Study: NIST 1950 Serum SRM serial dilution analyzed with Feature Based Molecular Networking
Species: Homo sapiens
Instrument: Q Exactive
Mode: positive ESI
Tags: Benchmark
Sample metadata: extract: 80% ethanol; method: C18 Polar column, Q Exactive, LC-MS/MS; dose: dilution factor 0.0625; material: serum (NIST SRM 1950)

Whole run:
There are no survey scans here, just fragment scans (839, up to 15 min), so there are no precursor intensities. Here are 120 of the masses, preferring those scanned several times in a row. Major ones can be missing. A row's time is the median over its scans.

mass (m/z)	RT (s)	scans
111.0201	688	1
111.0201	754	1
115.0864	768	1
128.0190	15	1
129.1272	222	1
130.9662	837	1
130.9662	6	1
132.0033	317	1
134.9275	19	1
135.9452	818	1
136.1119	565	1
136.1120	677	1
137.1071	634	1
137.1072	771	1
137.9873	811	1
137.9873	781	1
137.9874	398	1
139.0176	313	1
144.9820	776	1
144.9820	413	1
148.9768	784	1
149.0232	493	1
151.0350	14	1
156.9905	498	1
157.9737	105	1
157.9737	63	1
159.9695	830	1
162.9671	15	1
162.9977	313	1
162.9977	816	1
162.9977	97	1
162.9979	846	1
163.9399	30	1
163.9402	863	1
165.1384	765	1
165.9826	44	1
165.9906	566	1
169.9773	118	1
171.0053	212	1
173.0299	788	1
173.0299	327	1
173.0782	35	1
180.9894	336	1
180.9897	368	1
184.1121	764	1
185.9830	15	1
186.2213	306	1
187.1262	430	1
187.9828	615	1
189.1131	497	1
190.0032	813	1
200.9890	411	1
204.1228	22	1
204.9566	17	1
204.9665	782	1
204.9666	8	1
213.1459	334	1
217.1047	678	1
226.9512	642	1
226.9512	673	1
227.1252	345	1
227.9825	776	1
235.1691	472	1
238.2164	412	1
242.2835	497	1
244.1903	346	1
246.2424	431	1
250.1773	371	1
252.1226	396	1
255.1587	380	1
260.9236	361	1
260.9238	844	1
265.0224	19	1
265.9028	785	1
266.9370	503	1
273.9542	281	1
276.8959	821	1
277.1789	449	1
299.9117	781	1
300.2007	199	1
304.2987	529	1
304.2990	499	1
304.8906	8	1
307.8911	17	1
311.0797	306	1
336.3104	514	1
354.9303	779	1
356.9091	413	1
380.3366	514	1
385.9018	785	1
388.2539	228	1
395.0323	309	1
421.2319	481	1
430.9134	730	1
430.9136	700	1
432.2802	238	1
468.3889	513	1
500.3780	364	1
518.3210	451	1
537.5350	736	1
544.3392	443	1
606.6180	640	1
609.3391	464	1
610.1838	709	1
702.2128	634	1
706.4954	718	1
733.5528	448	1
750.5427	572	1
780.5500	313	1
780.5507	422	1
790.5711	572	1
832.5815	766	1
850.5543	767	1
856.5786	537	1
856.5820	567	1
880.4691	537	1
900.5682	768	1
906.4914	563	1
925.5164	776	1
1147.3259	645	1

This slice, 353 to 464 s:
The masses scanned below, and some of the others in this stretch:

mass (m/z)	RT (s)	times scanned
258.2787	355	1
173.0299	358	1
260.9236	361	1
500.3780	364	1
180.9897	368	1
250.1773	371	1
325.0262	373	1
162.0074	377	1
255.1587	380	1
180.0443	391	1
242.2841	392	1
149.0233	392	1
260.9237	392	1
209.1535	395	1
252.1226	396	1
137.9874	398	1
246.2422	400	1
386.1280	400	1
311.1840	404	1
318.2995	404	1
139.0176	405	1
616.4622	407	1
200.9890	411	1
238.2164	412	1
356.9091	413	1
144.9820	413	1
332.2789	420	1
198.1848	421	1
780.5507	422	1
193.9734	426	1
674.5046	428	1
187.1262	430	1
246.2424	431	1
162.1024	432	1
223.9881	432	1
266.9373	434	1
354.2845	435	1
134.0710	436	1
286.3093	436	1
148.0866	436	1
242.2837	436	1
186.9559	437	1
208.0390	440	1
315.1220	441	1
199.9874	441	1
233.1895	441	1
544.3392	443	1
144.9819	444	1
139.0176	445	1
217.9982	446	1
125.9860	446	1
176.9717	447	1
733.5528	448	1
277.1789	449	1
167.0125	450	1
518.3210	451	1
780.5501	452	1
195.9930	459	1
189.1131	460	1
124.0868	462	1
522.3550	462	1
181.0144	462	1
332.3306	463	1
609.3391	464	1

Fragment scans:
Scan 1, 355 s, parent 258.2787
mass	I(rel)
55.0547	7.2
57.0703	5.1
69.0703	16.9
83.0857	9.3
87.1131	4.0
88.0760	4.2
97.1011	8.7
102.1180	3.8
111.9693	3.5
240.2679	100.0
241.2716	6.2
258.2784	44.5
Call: Assigned product ions: 240.2679 C16H34N+, 97.1011 C7H13+, 83.0857 C6H11+, 69.0703 C5H9+, 57.0703 C4H9+, 55.0547 C4H7+. C16H36NO+; most likely C16H35NO as [M+H]+. No structure assigned. (p = 0.98).
Candidates for C16H35NO [M+H]+, with the chance of each:
- 1-aminohexadecan-2-ol, CCCCCCCCCCCCCCC(O)CN 0.22
- CCCCCCCCCCCCC(O)CCCN (in silico) 0.03
- none of these 0.75

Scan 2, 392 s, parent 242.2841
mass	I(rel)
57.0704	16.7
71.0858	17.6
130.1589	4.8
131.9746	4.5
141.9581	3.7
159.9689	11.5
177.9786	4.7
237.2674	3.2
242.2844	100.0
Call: Ion formula C16H36N+; adduct and structure open. (p = 1.00) Likely class: Organonitrogen compounds.

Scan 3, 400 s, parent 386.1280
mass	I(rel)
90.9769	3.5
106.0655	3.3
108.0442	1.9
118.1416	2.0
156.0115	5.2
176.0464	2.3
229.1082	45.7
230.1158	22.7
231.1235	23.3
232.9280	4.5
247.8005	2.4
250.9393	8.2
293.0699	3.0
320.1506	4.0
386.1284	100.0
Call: Assigned product ions: 320.1506 C18H18N5O+, 231.1235 C12H15N4O+, 229.1082 C12H13N4O+, 156.0115 C6H6NO2S+. C18H20N5O3S+; most likely C18H19N5O3S as [M+H]+. No structure assigned. (p = 0.99).
Candidates for C18H19N5O3S [M+H]+, with the chance of each:
- Nc1ccc(S(=O)(=O)Nc2nc3ccccc3nc2N2CCOCC2)cc1 0.11
- none of these 0.89

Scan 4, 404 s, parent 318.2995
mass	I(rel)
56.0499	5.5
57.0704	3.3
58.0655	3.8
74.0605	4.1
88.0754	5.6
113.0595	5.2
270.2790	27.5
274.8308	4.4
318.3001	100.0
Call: Ion formula C18H40NO3+; adduct and structure open. (p = 0.96). Likely class: Organonitrogen compounds.
Candidates for C18H40NO3 [M]+, with the chance of each:
- CCCCCCCCCCCCCC[N+](O)(CCO)CCO (in silico) 0.15
- CCCCCCCCCCCCCC[N+](CO)(CO)CCO (in silico) 0.05
- none of these 0.80

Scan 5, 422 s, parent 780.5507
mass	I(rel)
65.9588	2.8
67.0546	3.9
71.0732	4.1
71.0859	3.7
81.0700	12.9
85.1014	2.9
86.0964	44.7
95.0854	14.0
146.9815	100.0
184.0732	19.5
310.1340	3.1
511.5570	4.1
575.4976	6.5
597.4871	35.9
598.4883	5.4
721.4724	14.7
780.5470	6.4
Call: C42H80NNaO8P+; most likely C42H80NO8P as [M+Na]+. No structure assigned. (p = 0.98) Likely class: Glycerophospholipids.

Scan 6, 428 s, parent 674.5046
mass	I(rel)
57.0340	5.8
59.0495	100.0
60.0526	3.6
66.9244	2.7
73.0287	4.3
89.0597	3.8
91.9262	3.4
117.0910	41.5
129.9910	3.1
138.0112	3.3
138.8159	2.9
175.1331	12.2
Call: Assigned product ions: 117.0910 C6H13O2+, 59.0495 C3H7O+. Best structure, with high confidence: PPG (11), CC(O)COC(C)COC(C)COC(C)COC(C)COC(C)COC(C)COC(C)COC(C)COC(C)COC(C)CO (C33H68O12, [M+NH4]+). (p = 0.93). Likely class: Organooxygen compounds.
Candidates for C33H68O12 [M+NH4]+, with the chance of each:
- PPG (11), CC(O)COC(C)COC(C)COC(C)COC(C)COC(C)COC(C)COC(C)COC(C)COC(C)COC(C)CO 0.93
- none of these 0.07

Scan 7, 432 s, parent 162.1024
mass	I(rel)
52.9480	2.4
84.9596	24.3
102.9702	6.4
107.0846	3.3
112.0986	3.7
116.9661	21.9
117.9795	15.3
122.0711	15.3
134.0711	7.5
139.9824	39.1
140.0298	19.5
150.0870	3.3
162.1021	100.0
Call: Likely inorganic or metal-containing ion. (p = 0.80)

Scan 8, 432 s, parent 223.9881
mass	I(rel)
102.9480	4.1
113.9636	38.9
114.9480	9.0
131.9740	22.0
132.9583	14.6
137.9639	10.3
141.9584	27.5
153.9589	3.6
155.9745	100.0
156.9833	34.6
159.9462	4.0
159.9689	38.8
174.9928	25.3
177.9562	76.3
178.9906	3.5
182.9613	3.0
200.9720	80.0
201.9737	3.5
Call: Likely inorganic or metal-containing ion. (p = 0.80)

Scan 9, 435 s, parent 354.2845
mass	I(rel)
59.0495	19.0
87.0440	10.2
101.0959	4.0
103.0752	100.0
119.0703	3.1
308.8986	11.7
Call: C17H40NO6+; most likely C17H36O6 as [M+NH4]+. No structure assigned. (p = 0.94). Likely class: Organooxygen compounds.
Candidates for C17H36O6 [M+NH4]+, with the chance of each:
- CCCCOCCOCCOCOCCOCCOCCCC 0.42
- none of these 0.58

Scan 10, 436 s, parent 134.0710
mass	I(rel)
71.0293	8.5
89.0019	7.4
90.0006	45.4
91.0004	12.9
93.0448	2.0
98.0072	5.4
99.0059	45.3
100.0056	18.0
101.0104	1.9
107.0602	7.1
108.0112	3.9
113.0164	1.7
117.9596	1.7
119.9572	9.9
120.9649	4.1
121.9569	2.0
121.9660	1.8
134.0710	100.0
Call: Ion formula probably C7H8N3+. This spectrum alone may not be enough to confirm it.

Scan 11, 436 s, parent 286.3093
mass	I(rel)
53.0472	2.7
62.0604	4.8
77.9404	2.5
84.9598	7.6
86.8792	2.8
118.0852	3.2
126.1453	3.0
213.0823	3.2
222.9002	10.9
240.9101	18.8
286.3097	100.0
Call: Ion formula probably C18H40NO+. This scan alone may not settle the call.

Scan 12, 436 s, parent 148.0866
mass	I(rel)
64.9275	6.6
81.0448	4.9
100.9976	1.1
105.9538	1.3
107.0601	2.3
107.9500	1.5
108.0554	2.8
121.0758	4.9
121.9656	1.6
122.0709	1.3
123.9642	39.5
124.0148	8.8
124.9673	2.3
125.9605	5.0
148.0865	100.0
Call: Ion formula probably C8H10N3+. This scan alone may not settle the call.

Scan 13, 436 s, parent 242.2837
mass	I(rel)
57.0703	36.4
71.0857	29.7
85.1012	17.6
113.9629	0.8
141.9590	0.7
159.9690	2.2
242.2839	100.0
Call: Ion formula C16H36N+; adduct and structure open. (p = 1.00) Likely class: Organonitrogen compounds.

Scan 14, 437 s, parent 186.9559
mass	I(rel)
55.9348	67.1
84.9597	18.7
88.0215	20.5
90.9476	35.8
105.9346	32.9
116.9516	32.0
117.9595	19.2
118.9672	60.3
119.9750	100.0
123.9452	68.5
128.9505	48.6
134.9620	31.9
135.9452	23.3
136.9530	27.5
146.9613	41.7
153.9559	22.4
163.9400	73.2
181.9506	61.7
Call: Likely inorganic or metal-containing ion. (p = 0.80)

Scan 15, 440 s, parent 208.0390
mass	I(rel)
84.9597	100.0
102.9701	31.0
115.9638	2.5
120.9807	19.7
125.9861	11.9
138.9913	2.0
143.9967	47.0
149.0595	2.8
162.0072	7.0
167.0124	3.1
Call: Probably not a sample metabolite as such: calcium adduct ion, CaC7H10N3O2+. (p = 0.80)

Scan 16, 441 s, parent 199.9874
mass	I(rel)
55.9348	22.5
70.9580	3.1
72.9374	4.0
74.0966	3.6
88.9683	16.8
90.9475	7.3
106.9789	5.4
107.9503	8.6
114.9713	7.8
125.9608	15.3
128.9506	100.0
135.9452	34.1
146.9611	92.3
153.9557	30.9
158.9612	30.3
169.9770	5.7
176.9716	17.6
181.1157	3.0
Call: Likely inorganic or metal-containing ion. (p = 0.80)

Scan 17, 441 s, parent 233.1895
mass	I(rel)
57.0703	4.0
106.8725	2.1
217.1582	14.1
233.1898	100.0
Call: Ion formula C16H25O+; adduct and structure open. (p = 0.93)

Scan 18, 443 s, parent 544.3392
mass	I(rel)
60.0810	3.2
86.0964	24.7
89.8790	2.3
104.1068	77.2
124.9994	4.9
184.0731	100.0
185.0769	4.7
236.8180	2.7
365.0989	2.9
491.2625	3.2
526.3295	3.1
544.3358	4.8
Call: [M+H]+ of LPC 20:4, C28H50NO7P (rule-based lipid annotation).

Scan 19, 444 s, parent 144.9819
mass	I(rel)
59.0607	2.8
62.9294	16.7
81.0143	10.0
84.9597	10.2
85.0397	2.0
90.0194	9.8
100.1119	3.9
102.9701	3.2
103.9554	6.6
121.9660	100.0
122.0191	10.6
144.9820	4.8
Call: Likely inorganic or metal-containing ion. (p = 0.80)

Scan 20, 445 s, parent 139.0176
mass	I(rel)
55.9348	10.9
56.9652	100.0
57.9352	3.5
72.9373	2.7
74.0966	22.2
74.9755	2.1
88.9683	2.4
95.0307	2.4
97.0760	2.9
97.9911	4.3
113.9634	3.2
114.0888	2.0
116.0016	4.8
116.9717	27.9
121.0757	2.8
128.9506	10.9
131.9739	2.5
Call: Likely inorganic or metal-containing ion. (p = 0.80)

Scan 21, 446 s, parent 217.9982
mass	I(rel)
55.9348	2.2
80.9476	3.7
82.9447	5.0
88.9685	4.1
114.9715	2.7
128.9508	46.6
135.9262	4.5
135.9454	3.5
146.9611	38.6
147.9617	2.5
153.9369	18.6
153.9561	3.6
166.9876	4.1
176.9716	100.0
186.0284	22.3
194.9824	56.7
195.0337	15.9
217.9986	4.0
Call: Likely inorganic or metal-containing ion. (p = 0.80)

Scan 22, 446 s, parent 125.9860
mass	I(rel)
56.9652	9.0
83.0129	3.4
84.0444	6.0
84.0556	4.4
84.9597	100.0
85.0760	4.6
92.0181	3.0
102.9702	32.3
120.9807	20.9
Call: Probably not a sample metabolite as such: calcium adduct ion, CaC3H4NO2+. (p = 0.65)

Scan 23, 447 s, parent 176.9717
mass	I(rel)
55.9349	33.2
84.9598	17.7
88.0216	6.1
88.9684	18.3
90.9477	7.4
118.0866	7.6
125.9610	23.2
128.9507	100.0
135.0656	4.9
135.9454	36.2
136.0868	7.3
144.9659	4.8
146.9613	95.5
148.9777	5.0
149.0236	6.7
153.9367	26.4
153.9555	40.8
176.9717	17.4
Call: Likely inorganic or metal-containing ion. (p = 0.80)

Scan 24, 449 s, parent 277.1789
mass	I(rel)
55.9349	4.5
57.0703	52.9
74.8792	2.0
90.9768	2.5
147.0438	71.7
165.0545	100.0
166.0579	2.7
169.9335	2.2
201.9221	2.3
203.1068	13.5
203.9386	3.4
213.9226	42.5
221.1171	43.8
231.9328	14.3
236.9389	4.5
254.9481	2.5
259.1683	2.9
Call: [M+H]+ of C17H24O3; best candidate, uncertain: 3,5-Di-tert-butyl-4-hydroxycinnamic acid, (E)-, CC(C)(C)c1cc(C=CC(=O)O)cc(C(C)(C)C)c1O. (p = 0.70). Likely class: Cinnamic acids and derivatives.
Candidates for C17H24O3 [M+H]+, with the chance of each:
- 3,5-Di-tert-butyl-4-hydroxycinnamic acid, (E)-, CC(C)(C)c1cc(C=CC(=O)O)cc(C(C)(C)C)c1O 0.70
- 6,8-ditert-butyl-2-hydroxy-2,3-dihydrochromen-4-one, CC(C)(C)c1cc2c(c(C(C)(C)C)c1)OC(O)CC2=O 0.04
- none of these 0.26

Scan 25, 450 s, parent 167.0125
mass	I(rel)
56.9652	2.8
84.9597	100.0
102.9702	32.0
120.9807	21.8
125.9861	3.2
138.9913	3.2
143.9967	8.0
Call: Likely inorganic or metal-containing ion. (p = 0.80)

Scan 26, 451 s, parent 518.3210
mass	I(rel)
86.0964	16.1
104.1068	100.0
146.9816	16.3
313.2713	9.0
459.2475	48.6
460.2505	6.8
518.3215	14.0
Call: C24H50NO7P, seen as [M+Na]+: LPC 16:0.

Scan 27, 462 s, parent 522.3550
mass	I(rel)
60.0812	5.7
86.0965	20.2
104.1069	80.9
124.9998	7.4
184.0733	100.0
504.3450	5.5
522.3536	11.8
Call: [M+H]+ of LPC 18:1, C26H52NO7P (rule-based lipid annotation).

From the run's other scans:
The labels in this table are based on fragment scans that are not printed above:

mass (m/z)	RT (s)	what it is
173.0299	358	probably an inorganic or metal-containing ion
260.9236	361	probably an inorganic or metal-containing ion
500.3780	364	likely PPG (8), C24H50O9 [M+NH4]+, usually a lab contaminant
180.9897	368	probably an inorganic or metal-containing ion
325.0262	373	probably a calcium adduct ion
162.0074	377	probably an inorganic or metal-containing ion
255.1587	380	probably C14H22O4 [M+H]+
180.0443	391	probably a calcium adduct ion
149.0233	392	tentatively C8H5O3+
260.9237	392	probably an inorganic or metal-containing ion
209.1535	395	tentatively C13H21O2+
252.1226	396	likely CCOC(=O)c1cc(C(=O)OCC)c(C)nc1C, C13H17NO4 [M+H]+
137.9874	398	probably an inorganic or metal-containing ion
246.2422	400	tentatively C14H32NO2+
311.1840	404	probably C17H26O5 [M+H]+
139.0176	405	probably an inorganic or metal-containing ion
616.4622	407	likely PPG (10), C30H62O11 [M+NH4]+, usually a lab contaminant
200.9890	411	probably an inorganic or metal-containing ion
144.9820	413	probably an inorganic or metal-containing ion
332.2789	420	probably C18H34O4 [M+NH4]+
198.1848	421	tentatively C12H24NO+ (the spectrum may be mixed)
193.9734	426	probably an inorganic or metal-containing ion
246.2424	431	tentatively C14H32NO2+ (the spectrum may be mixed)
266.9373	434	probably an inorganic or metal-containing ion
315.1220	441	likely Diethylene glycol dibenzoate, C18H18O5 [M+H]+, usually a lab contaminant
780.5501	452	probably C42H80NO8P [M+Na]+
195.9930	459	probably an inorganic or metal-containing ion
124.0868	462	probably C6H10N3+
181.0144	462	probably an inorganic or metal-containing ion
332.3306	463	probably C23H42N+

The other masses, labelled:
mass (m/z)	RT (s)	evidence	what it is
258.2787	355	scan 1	probably C16H35NO [M+H]+
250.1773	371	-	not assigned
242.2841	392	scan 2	C16H36N+
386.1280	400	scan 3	probably C18H19N5O3S [M+H]+
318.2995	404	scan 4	C18H40NO3+
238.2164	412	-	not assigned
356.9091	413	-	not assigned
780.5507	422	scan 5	probably C42H80NO8P [M+Na]+
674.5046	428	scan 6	PPG (11), C33H68O12 [M+NH4]+, usually a lab contaminant
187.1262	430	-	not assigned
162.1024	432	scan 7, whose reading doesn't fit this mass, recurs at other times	not assigned (perhaps background, or a peak's tail)
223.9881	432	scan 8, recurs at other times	probably an inorganic or metal-containing ion (perhaps background, or a peak's tail)
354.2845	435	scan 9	probably C17H36O6 [M+NH4]+
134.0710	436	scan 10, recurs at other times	tentatively C7H8N3+ (perhaps background, or a peak's tail)
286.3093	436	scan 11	tentatively C18H40NO+
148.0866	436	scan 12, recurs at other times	tentatively C8H10N3+ (perhaps background, or a peak's tail)
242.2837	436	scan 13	C16H36N+
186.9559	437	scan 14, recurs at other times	probably an inorganic or metal-containing ion (perhaps background, or a peak's tail)
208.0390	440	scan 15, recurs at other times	probably a calcium adduct ion (perhaps background, or a peak's tail)
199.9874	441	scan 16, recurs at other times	probably an inorganic or metal-containing ion (perhaps background, or a peak's tail)
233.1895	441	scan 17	C16H25O+
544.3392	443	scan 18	LPC 20:4, C28H50NO7P [M+H]+
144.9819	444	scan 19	probably an inorganic or metal-containing ion
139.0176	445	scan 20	probably an inorganic or metal-containing ion
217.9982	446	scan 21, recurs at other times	probably an inorganic or metal-containing ion (perhaps background, or a peak's tail)
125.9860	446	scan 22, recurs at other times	probably a calcium adduct ion (perhaps background, or a peak's tail)
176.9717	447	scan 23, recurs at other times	probably an inorganic or metal-containing ion (perhaps background, or a peak's tail)
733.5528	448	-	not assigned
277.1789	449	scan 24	tentatively 3,5-Di-tert-butyl-4-hydroxycinnamic acid, (E)-, C17H24O3 [M+H]+, usually a lab contaminant
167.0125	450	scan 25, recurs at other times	probably an inorganic or metal-containing ion (perhaps background, or a peak's tail)
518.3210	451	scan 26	putatively LPC 16:0, C24H50NO7P [M+Na]+
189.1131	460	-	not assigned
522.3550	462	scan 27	LPC 18:1, C26H52NO7P [M+H]+
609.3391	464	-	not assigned